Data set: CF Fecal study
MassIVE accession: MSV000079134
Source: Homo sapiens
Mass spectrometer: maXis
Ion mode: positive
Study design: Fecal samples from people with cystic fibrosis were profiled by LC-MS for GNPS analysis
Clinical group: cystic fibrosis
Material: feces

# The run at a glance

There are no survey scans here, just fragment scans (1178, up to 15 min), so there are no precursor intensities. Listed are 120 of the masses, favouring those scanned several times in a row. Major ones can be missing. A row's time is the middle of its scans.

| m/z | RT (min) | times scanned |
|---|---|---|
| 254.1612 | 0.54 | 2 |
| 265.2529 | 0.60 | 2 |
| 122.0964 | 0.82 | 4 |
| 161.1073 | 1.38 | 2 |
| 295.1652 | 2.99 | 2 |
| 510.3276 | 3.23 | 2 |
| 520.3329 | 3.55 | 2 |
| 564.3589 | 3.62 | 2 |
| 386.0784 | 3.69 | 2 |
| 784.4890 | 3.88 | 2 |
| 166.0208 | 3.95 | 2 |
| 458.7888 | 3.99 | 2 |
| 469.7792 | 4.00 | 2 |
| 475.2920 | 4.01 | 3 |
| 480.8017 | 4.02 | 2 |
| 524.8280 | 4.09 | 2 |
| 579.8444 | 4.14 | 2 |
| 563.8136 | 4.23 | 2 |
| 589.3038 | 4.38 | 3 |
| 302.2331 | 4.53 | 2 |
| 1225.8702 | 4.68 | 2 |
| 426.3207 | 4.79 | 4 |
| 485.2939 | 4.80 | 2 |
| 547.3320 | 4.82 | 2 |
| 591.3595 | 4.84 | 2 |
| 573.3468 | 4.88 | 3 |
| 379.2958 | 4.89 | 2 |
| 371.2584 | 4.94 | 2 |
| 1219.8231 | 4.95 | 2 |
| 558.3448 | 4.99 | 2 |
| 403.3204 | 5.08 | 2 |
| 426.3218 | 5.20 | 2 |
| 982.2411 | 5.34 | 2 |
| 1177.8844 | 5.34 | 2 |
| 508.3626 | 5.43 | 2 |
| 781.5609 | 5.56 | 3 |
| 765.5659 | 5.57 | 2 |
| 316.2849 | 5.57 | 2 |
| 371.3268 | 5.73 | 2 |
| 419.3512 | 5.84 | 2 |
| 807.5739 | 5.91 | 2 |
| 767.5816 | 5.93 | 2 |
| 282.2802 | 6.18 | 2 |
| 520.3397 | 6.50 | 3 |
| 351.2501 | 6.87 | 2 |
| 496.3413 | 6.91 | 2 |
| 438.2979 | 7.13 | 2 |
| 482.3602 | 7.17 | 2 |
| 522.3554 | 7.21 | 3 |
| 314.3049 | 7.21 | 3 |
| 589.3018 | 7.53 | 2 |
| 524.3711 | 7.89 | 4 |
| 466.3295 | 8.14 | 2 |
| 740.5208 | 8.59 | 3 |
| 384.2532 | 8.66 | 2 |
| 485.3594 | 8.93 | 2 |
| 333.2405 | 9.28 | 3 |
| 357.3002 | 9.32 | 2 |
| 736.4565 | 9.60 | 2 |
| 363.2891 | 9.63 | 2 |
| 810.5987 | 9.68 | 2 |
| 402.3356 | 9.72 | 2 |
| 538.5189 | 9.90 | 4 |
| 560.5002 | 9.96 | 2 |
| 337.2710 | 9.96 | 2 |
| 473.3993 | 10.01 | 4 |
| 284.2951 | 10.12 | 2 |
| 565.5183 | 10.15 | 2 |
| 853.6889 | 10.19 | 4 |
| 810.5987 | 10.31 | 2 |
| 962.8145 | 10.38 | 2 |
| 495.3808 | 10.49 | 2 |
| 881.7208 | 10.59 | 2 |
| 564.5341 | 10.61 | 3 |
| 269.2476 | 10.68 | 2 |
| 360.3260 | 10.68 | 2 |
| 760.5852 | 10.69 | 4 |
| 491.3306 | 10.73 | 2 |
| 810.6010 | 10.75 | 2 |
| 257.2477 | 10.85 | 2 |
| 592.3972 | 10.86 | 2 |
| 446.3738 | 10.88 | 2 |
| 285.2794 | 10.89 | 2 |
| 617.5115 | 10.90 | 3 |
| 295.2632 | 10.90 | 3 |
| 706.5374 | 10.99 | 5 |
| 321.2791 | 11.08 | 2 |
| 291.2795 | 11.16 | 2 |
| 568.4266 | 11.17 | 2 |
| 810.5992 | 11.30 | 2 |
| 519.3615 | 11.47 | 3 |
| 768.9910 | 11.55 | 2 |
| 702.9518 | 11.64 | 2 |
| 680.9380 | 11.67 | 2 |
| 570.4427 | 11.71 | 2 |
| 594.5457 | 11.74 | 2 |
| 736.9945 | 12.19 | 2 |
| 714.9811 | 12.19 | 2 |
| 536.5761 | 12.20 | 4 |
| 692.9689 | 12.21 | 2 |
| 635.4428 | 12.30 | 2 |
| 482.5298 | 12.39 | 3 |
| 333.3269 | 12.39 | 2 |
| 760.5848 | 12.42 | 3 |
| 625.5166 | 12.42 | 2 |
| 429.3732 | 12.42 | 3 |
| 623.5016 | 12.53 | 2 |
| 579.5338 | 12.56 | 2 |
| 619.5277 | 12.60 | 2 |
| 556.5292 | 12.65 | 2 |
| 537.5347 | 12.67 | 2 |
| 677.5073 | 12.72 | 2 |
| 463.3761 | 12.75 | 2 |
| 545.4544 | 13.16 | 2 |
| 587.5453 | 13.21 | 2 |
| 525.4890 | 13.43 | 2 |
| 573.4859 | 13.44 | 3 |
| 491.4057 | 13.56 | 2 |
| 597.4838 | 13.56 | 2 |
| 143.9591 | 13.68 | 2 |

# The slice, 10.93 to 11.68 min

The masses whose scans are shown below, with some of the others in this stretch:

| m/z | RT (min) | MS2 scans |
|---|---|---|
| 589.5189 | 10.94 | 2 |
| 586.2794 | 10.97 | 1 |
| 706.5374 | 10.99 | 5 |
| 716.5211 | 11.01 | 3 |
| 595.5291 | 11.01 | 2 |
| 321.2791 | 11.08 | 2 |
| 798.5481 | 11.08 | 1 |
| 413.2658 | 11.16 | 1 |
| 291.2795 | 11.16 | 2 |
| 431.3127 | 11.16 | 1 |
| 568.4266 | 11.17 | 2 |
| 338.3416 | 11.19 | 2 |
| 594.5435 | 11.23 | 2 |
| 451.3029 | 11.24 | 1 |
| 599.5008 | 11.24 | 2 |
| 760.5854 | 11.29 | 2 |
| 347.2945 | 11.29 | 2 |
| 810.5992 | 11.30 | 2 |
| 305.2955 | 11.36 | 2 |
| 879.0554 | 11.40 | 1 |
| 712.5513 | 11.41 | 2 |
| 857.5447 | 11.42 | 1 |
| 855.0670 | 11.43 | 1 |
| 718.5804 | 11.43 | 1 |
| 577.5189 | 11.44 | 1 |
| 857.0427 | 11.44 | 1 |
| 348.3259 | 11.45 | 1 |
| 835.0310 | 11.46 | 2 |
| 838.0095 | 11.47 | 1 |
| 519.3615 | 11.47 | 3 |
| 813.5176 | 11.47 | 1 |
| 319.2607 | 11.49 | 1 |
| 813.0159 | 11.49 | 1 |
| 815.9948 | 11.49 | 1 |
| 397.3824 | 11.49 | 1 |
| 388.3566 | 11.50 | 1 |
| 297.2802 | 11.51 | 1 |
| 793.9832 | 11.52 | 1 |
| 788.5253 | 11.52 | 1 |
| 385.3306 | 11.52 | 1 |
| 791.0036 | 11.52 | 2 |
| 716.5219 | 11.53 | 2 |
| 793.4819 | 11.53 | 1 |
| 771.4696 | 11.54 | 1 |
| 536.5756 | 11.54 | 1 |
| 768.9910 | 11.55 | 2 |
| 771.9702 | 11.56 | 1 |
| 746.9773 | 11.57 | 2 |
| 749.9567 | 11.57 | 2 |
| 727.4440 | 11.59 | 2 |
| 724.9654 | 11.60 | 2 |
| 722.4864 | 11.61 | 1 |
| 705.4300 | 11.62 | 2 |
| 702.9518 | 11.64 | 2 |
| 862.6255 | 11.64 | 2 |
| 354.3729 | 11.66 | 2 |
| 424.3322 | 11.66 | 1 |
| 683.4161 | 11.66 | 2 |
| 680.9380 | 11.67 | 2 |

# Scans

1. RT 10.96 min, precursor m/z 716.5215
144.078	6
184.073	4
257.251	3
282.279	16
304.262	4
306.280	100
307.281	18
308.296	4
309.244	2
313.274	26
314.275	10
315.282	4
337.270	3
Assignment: [M+H]+ of C39H74NO8P; a weak lead is LNAPE 16:0/N-18:2, CCCCCC=CCC=CCCCCCCCC(=O)NCCOP(=O)(O)OCC(O)COC(=O)CCCCCCCCCCCCCCC or something close to it. Likely class: Glycerophospholipids.
Fragment ions:
313.274 C19H37O3+
308.296 C20H38NO+
306.280 C20H36NO+
304.262 C20H34NO+
282.279 C18H36NO+

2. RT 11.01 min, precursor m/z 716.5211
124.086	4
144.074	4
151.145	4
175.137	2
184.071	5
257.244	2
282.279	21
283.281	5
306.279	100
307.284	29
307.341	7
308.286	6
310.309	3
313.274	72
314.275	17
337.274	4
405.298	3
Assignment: [M+H]+ of C39H74NO8P; a weak lead is LNAPE 16:0/N-18:2, CCCCCC=CCC=CCCCCCCCC(=O)NCCOP(=O)(O)OCC(O)COC(=O)CCCCCCCCCCCCCCC or something close to it. Likely class: Glycerophospholipids.
Fragment ions:
313.274 C19H37O3+
306.279 C20H36NO+
282.279 C18H36NO+

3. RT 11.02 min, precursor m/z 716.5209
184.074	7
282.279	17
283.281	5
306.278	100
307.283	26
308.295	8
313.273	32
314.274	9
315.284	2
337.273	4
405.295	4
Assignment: [M+H]+ of C39H74NO8P; a weak lead is LNAPE 16:0/N-18:2, CCCCCC=CCC=CCCCCCCCC(=O)NCCOP(=O)(O)OCC(O)COC(=O)CCCCCCCCCCCCCCC or something close to it. Likely class: Glycerophospholipids.
Fragment ions:
313.273 C19H37O3+
308.295 C20H38NO+
306.278 C20H36NO+
282.279 C18H36NO+
184.074 C5H15NO4P+

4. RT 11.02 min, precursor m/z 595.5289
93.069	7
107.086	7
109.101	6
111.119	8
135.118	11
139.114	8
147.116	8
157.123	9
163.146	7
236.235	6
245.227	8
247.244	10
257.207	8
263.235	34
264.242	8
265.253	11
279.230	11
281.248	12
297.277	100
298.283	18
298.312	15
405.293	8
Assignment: Tentative composition C37H71O5+.
Fragment ions:
297.277 C19H37O2+
281.248 C18H33O2+
279.230 C18H31O2+
265.253 C18H33O+
263.235 C18H31O+
245.227 C18H29+
157.123 C9H17O2+
109.101 C8H13+
107.086 C8H11+
93.069 C7H9+

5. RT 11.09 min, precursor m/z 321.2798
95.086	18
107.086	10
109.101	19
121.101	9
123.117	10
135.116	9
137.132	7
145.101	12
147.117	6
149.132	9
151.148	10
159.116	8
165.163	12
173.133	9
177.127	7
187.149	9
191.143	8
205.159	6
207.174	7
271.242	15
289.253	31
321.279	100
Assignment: Ion C21H37O2+, likely [M+H]+ of C21H36O2; structure open. Likely class: Fatty Acyls.
Fragment ions:
321.279 C21H37O2+ precursor
289.253 C20H33O+
271.242 C20H31+
207.174 C14H23O+
205.159 C14H21O+
191.143 C13H19O+
177.127 C12H17O+
173.133 C13H17+
165.163 C12H21+
159.116 C12H15+
151.148 C11H19+
149.132 C11H17+
147.117 C11H15+
145.101 C11H13+
137.132 C10H17+
135.116 C10H15+
123.117 C9H15+
121.101 C9H13+
109.101 C8H13+
107.086 C8H11+
95.086 C7H11+

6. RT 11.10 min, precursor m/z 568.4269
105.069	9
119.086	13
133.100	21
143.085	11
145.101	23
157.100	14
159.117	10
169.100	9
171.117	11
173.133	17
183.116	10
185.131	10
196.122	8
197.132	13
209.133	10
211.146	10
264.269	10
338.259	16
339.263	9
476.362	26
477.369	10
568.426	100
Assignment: Low-mass fragments fit 173.133 C13H17+, 171.117 C13H15+, 159.117 C12H15+, 157.100 C12H13+, 145.101 C11H13+, 143.085 C11H11+, 119.086 C9H11+, 105.069 C8H9+.

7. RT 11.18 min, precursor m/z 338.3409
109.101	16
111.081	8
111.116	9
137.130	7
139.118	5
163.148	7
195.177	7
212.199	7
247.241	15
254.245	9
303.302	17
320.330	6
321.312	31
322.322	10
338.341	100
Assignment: Tentative composition C22H44NO+.

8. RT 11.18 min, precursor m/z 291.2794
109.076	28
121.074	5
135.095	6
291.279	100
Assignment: Ion C19H35N2+, likely [M+H]+ of C19H34N2; structure open.
Fragment ions:
291.279 C19H35N2+ precursor
109.076 C6H9N2+
Possible structures for C19H34N2 [M+H]+ (probability):
0.11 2-tridecan-7-ylbenzene-1,3-diamine, CCCCCCC(CCCCCC)c1c(N)cccc1N
0.89 other

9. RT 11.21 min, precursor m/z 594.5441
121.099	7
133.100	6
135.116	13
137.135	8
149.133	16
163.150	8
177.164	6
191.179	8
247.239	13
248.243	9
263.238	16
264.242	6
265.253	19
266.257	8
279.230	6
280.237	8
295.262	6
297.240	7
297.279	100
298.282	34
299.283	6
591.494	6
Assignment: Ion C37H72NO4+, likely [M+NH4]+ of C37H68O4; structure open. This ion alone may not settle the call.
Fragment ions:
297.279 C19H37O2+
295.262 C19H35O2+
279.230 C18H31O2+
265.253 C18H33O+
263.238 C18H31O+
191.179 C14H23+
177.164 C13H21+
149.133 C11H17+

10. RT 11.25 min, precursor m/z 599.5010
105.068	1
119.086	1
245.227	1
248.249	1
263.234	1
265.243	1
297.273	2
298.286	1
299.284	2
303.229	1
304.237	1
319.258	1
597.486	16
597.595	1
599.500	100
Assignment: Elutes with scan 9, and the two masses fit one molecule, C37H68O4, as [M+NH4]+ there and [M+Na]+ here. So this ion is probably C37H68NaO4+.

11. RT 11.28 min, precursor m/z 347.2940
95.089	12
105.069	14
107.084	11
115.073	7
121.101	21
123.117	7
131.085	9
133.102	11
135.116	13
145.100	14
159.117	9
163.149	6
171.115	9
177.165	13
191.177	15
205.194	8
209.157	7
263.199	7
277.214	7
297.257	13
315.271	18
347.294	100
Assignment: The ion is C23H39O2+. A better scan would help confirm this.

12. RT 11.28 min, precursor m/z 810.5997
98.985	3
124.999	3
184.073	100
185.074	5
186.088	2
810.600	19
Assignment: [M+H]+ of PC 38:4, C46H84NO8P (rule-based lipid annotation). Only the total of carbons and double bonds is known.
Fragment ions:
810.600 C46H85NO8P+ precursor
184.073 C5H15NO4P+

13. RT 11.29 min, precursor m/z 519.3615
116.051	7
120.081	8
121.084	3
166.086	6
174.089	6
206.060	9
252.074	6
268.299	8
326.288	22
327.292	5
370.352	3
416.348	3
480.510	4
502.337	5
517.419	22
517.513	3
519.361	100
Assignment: Ion C30H51N2O3S+, likely [M+H]+ of C30H50N2O3S; structure open. Likely class: Carboxylic acids and derivatives.
Fragment ions:
519.361 C30H51N2O3S+ precursor
502.337 C30H48NO3S+
416.348 C28H48S+•
326.288 C20H40NS+
268.299 C18H38N+
206.060 C14H8NO+
166.086 C9H12NO2+
120.081 C8H10N+
Possible structures for C30H50N2O3S [M+H]+ (probability):
0.21 CCCCCCCCC=CCCCCCCCCNC(CS)C(=O)NC(Cc1ccccc1)C(=O)O (in silico)
0.79 other

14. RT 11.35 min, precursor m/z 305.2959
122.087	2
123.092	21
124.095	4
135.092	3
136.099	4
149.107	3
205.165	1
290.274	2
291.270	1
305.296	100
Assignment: Tentative composition C20H37N2+.
Fragment ions:
305.296 C20H37N2+ precursor
149.107 C9H13N2+
136.099 C8H12N2+•
135.092 C8H11N2+
123.092 C7H11N2+

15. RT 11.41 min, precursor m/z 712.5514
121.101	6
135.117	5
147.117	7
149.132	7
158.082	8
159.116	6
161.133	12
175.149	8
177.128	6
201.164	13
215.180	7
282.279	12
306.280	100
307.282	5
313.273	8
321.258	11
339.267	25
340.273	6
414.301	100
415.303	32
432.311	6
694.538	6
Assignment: Ion C44H74NO6+, likely [M+H]+ of C44H73NO6; structure open. Likely class: Steroids and steroid derivatives.
Fragment ions:
694.538 C44H72NO5+
432.311 C26H42NO4+
414.301 C26H40NO3+
339.267 C24H35O+
321.258 C24H33+
313.273 C19H37O3+
306.280 C20H36NO+
282.279 C18H36NO+
215.180 C16H23+
201.164 C15H21+
175.149 C13H19+
161.133 C12H17+
159.116 C12H15+
158.082 C7H12NO3+
149.132 C11H17+
147.117 C11H15+
135.117 C10H15+
121.101 C9H13+
Possible structures for C44H73NO6 [M+H]+ (probability):
0.48 CCCCCC=CCC=CCCCCCCCC(=O)OC1CCC2(C)C(CCC3C2CC(O)C2(C)C(C(C)CCC(=O)NCC(=O)O)CCC32)C1
0.04 CCCCCC=CCC=CCCCCCCCC(=O)OC1CCC2(C)C(C1)CC(O)C1C2CCC2(C)C(C(C)CCC(=O)NCC(=O)O)CCC12 (in silico)
0.48 other

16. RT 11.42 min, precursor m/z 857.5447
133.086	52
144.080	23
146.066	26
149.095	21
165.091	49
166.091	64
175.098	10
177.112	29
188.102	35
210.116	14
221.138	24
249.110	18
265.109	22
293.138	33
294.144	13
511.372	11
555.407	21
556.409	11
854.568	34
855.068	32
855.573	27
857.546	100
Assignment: Not annotated.

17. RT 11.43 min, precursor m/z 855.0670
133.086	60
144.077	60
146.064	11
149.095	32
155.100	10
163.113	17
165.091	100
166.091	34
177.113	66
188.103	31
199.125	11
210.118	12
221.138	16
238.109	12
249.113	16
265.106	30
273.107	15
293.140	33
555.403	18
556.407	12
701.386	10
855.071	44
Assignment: Low-mass fragments fit 163.113 C11H15O+, 133.086 C6H13O3+. Often a marker: 133.086 (polyethylene glycol unit); isomers are possible.

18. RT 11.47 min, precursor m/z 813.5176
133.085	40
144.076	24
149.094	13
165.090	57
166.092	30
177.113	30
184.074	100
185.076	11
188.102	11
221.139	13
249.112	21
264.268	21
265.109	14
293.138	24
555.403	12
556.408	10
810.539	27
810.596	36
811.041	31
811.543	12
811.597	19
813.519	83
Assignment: Low-mass fragments fit 144.076 C5H10N3O2+.

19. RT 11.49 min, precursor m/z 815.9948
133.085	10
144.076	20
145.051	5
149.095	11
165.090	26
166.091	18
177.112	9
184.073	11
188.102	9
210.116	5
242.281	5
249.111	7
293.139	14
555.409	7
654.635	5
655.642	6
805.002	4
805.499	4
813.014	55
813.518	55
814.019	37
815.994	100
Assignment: Low-mass fragments fit 144.076 C5H10N3O2+.

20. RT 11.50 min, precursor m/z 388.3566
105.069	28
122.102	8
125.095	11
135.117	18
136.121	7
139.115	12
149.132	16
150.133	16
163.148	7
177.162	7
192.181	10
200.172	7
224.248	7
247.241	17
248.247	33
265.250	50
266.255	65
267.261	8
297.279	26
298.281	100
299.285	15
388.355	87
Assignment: Low-mass fragments fit 163.148 C12H19+, 149.132 C11H17+, 135.117 C10H15+.

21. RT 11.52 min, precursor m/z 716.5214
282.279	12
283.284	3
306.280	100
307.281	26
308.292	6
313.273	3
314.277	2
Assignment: [M+H]+ of C39H74NO8P; a weak lead is LNAPE 16:0/N-18:2, CCCCCC=CCC=CCCCCCCCC(=O)NCCOP(=O)(O)OCC(O)COC(=O)CCCCCCCCCCCCCCC or something close to it. Likely class: Glycerophospholipids.
Fragment ions:
306.280 C20H36NO+
282.279 C18H36NO+

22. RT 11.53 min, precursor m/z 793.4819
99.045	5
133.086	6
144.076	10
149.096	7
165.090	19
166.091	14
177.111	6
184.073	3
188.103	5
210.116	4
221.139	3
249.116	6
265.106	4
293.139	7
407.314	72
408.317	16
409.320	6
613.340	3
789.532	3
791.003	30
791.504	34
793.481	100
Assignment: Low-mass fragments fit 149.096 C10H13O+, 144.076 C5H10N3O2+, 133.086 C6H13O3+, 99.045 C5H7O2+.

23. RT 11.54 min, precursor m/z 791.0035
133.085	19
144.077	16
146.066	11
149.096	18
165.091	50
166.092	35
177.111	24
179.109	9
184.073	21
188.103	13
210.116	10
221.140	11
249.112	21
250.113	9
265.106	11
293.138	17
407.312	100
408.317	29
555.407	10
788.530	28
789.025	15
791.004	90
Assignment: Low-mass fragments fit 149.096 C10H13O+.

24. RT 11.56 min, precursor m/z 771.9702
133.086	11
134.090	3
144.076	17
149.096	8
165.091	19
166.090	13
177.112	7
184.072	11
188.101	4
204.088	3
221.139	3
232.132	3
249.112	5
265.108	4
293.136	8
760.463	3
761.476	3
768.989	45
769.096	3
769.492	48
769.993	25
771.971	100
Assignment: Low-mass fragments fit 149.096 C10H13O+, 144.076 C5H10N3O2+, 133.086 C6H13O3+. Often a marker: 133.086 (polyethylene glycol unit); isomers are possible.

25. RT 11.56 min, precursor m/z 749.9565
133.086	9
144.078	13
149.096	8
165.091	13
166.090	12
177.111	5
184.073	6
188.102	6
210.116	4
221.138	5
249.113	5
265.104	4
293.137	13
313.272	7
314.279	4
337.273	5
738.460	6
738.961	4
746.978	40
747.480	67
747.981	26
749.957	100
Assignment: Low-mass fragments fit 149.096 C10H13O+, 133.086 C6H13O3+.

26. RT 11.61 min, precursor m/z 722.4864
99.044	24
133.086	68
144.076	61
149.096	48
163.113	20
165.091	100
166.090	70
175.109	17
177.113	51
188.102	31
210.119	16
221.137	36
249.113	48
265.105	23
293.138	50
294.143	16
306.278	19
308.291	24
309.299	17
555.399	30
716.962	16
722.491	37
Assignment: Low-mass fragments fit 149.096 C10H13O+, 144.076 C5H10N3O2+.

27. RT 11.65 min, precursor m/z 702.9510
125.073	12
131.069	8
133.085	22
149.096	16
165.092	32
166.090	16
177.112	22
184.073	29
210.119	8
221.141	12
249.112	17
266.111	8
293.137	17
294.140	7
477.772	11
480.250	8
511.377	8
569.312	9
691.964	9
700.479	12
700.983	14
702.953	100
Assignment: Low-mass fragments fit 149.096 C10H13O+.

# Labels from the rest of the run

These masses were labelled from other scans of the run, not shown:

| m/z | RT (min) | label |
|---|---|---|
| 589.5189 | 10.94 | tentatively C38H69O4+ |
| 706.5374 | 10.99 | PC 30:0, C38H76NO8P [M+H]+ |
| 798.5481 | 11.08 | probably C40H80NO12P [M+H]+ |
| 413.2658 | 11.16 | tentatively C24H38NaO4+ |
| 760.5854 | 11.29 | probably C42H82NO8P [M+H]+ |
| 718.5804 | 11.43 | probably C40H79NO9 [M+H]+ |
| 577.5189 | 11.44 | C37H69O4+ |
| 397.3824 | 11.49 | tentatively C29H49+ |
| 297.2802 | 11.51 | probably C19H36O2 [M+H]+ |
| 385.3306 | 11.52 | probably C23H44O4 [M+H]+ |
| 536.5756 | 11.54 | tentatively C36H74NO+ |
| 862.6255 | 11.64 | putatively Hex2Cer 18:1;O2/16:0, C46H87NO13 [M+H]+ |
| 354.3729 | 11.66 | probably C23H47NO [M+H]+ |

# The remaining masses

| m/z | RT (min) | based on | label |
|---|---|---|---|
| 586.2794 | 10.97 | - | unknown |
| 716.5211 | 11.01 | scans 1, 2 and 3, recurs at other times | tentatively LNAPE 16:0/N-18:2 or an isomer, C39H74NO8P [M+H]+ (perhaps background, or a peak's tail) |
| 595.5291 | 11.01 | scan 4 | tentatively C37H71O5+ |
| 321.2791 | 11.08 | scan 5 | probably C21H36O2 [M+H]+ |
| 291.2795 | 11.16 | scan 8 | probably C19H34N2 [M+H]+ |
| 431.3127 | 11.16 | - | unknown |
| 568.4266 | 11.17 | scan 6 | unknown |
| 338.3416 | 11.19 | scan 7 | tentatively C22H44NO+ |
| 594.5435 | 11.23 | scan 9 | probably C37H68O4 [M+NH4]+ |
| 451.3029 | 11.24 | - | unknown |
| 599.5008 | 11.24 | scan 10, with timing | probably [M+Na]+ of the molecule that gives 594.5435 (C37H68O4) |
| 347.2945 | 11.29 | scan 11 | probably C23H39O2+ |
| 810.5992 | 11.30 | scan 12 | PC 38:4, C46H84NO8P [M+H]+ |
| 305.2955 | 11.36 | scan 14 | tentatively C20H37N2+ |
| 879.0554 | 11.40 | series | probably a PEG-type polymer or detergent, one of a series with steps of C2H4O |
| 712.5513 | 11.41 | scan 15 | probably C44H73NO6 [M+H]+ |
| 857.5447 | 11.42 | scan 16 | unknown |
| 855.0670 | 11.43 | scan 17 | unknown |
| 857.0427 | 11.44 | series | probably a PEG-type polymer or detergent, one of a series with steps of C2H4O |
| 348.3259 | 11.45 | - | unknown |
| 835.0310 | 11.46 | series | probably a PEG-type polymer or detergent, one of a series with steps of C2H4O |
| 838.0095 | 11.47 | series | probably a PEG-type polymer or detergent, one of a series with steps of C2H4O |
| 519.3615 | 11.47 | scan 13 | probably C30H50N2O3S [M+H]+ |
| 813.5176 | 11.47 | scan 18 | unknown |
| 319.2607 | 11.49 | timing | probably [M+Na]+ of the molecule that gives 297.2802 (C19H36O2) |
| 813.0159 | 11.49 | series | probably a PEG-type polymer or detergent, one of a series with steps of C2H4O |
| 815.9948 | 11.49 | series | probably a PEG-type polymer or detergent, one of a series with steps of C2H4O |
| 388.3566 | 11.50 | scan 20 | unknown |
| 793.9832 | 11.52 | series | probably a PEG-type polymer or detergent, one of a series with steps of C2H4O |
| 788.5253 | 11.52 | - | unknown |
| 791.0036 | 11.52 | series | probably a PEG-type polymer or detergent, one of a series with steps of C2H4O |
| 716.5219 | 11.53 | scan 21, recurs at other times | tentatively LNAPE 16:0/N-18:2 or an isomer, C39H74NO8P [M+H]+ (perhaps background, or a peak's tail) |
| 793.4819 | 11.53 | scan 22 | unknown |
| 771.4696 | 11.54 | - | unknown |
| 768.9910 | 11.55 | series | probably a PEG-type polymer or detergent, one of a series with steps of C2H4O |
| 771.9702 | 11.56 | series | probably a PEG-type polymer or detergent, one of a series with steps of C2H4O |
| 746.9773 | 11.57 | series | probably a PEG-type polymer or detergent, one of a series with steps of C2H4O |
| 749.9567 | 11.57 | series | probably a PEG-type polymer or detergent, one of a series with steps of C2H4O |
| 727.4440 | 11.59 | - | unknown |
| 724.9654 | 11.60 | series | probably a PEG-type polymer or detergent, one of a series with steps of C2H4O |
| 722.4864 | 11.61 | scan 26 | unknown |
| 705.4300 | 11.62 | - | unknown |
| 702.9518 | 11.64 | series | probably a PEG-type polymer or detergent, one of a series with steps of C2H4O |
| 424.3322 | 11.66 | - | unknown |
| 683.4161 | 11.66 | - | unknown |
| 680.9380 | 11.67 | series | probably a PEG-type polymer or detergent, one of a series with steps of C2H4O |

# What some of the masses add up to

- At 11.23 min, 2 masses probably come from one molecule, C37H68O4: 594.5435 [M+NH4]+ and 599.5008 [M+Na]+.
- At 11.51 min, 2 masses probably come from one molecule, C19H36O2: 297.2802 [M+H]+ and 319.2607 [M+Na]+.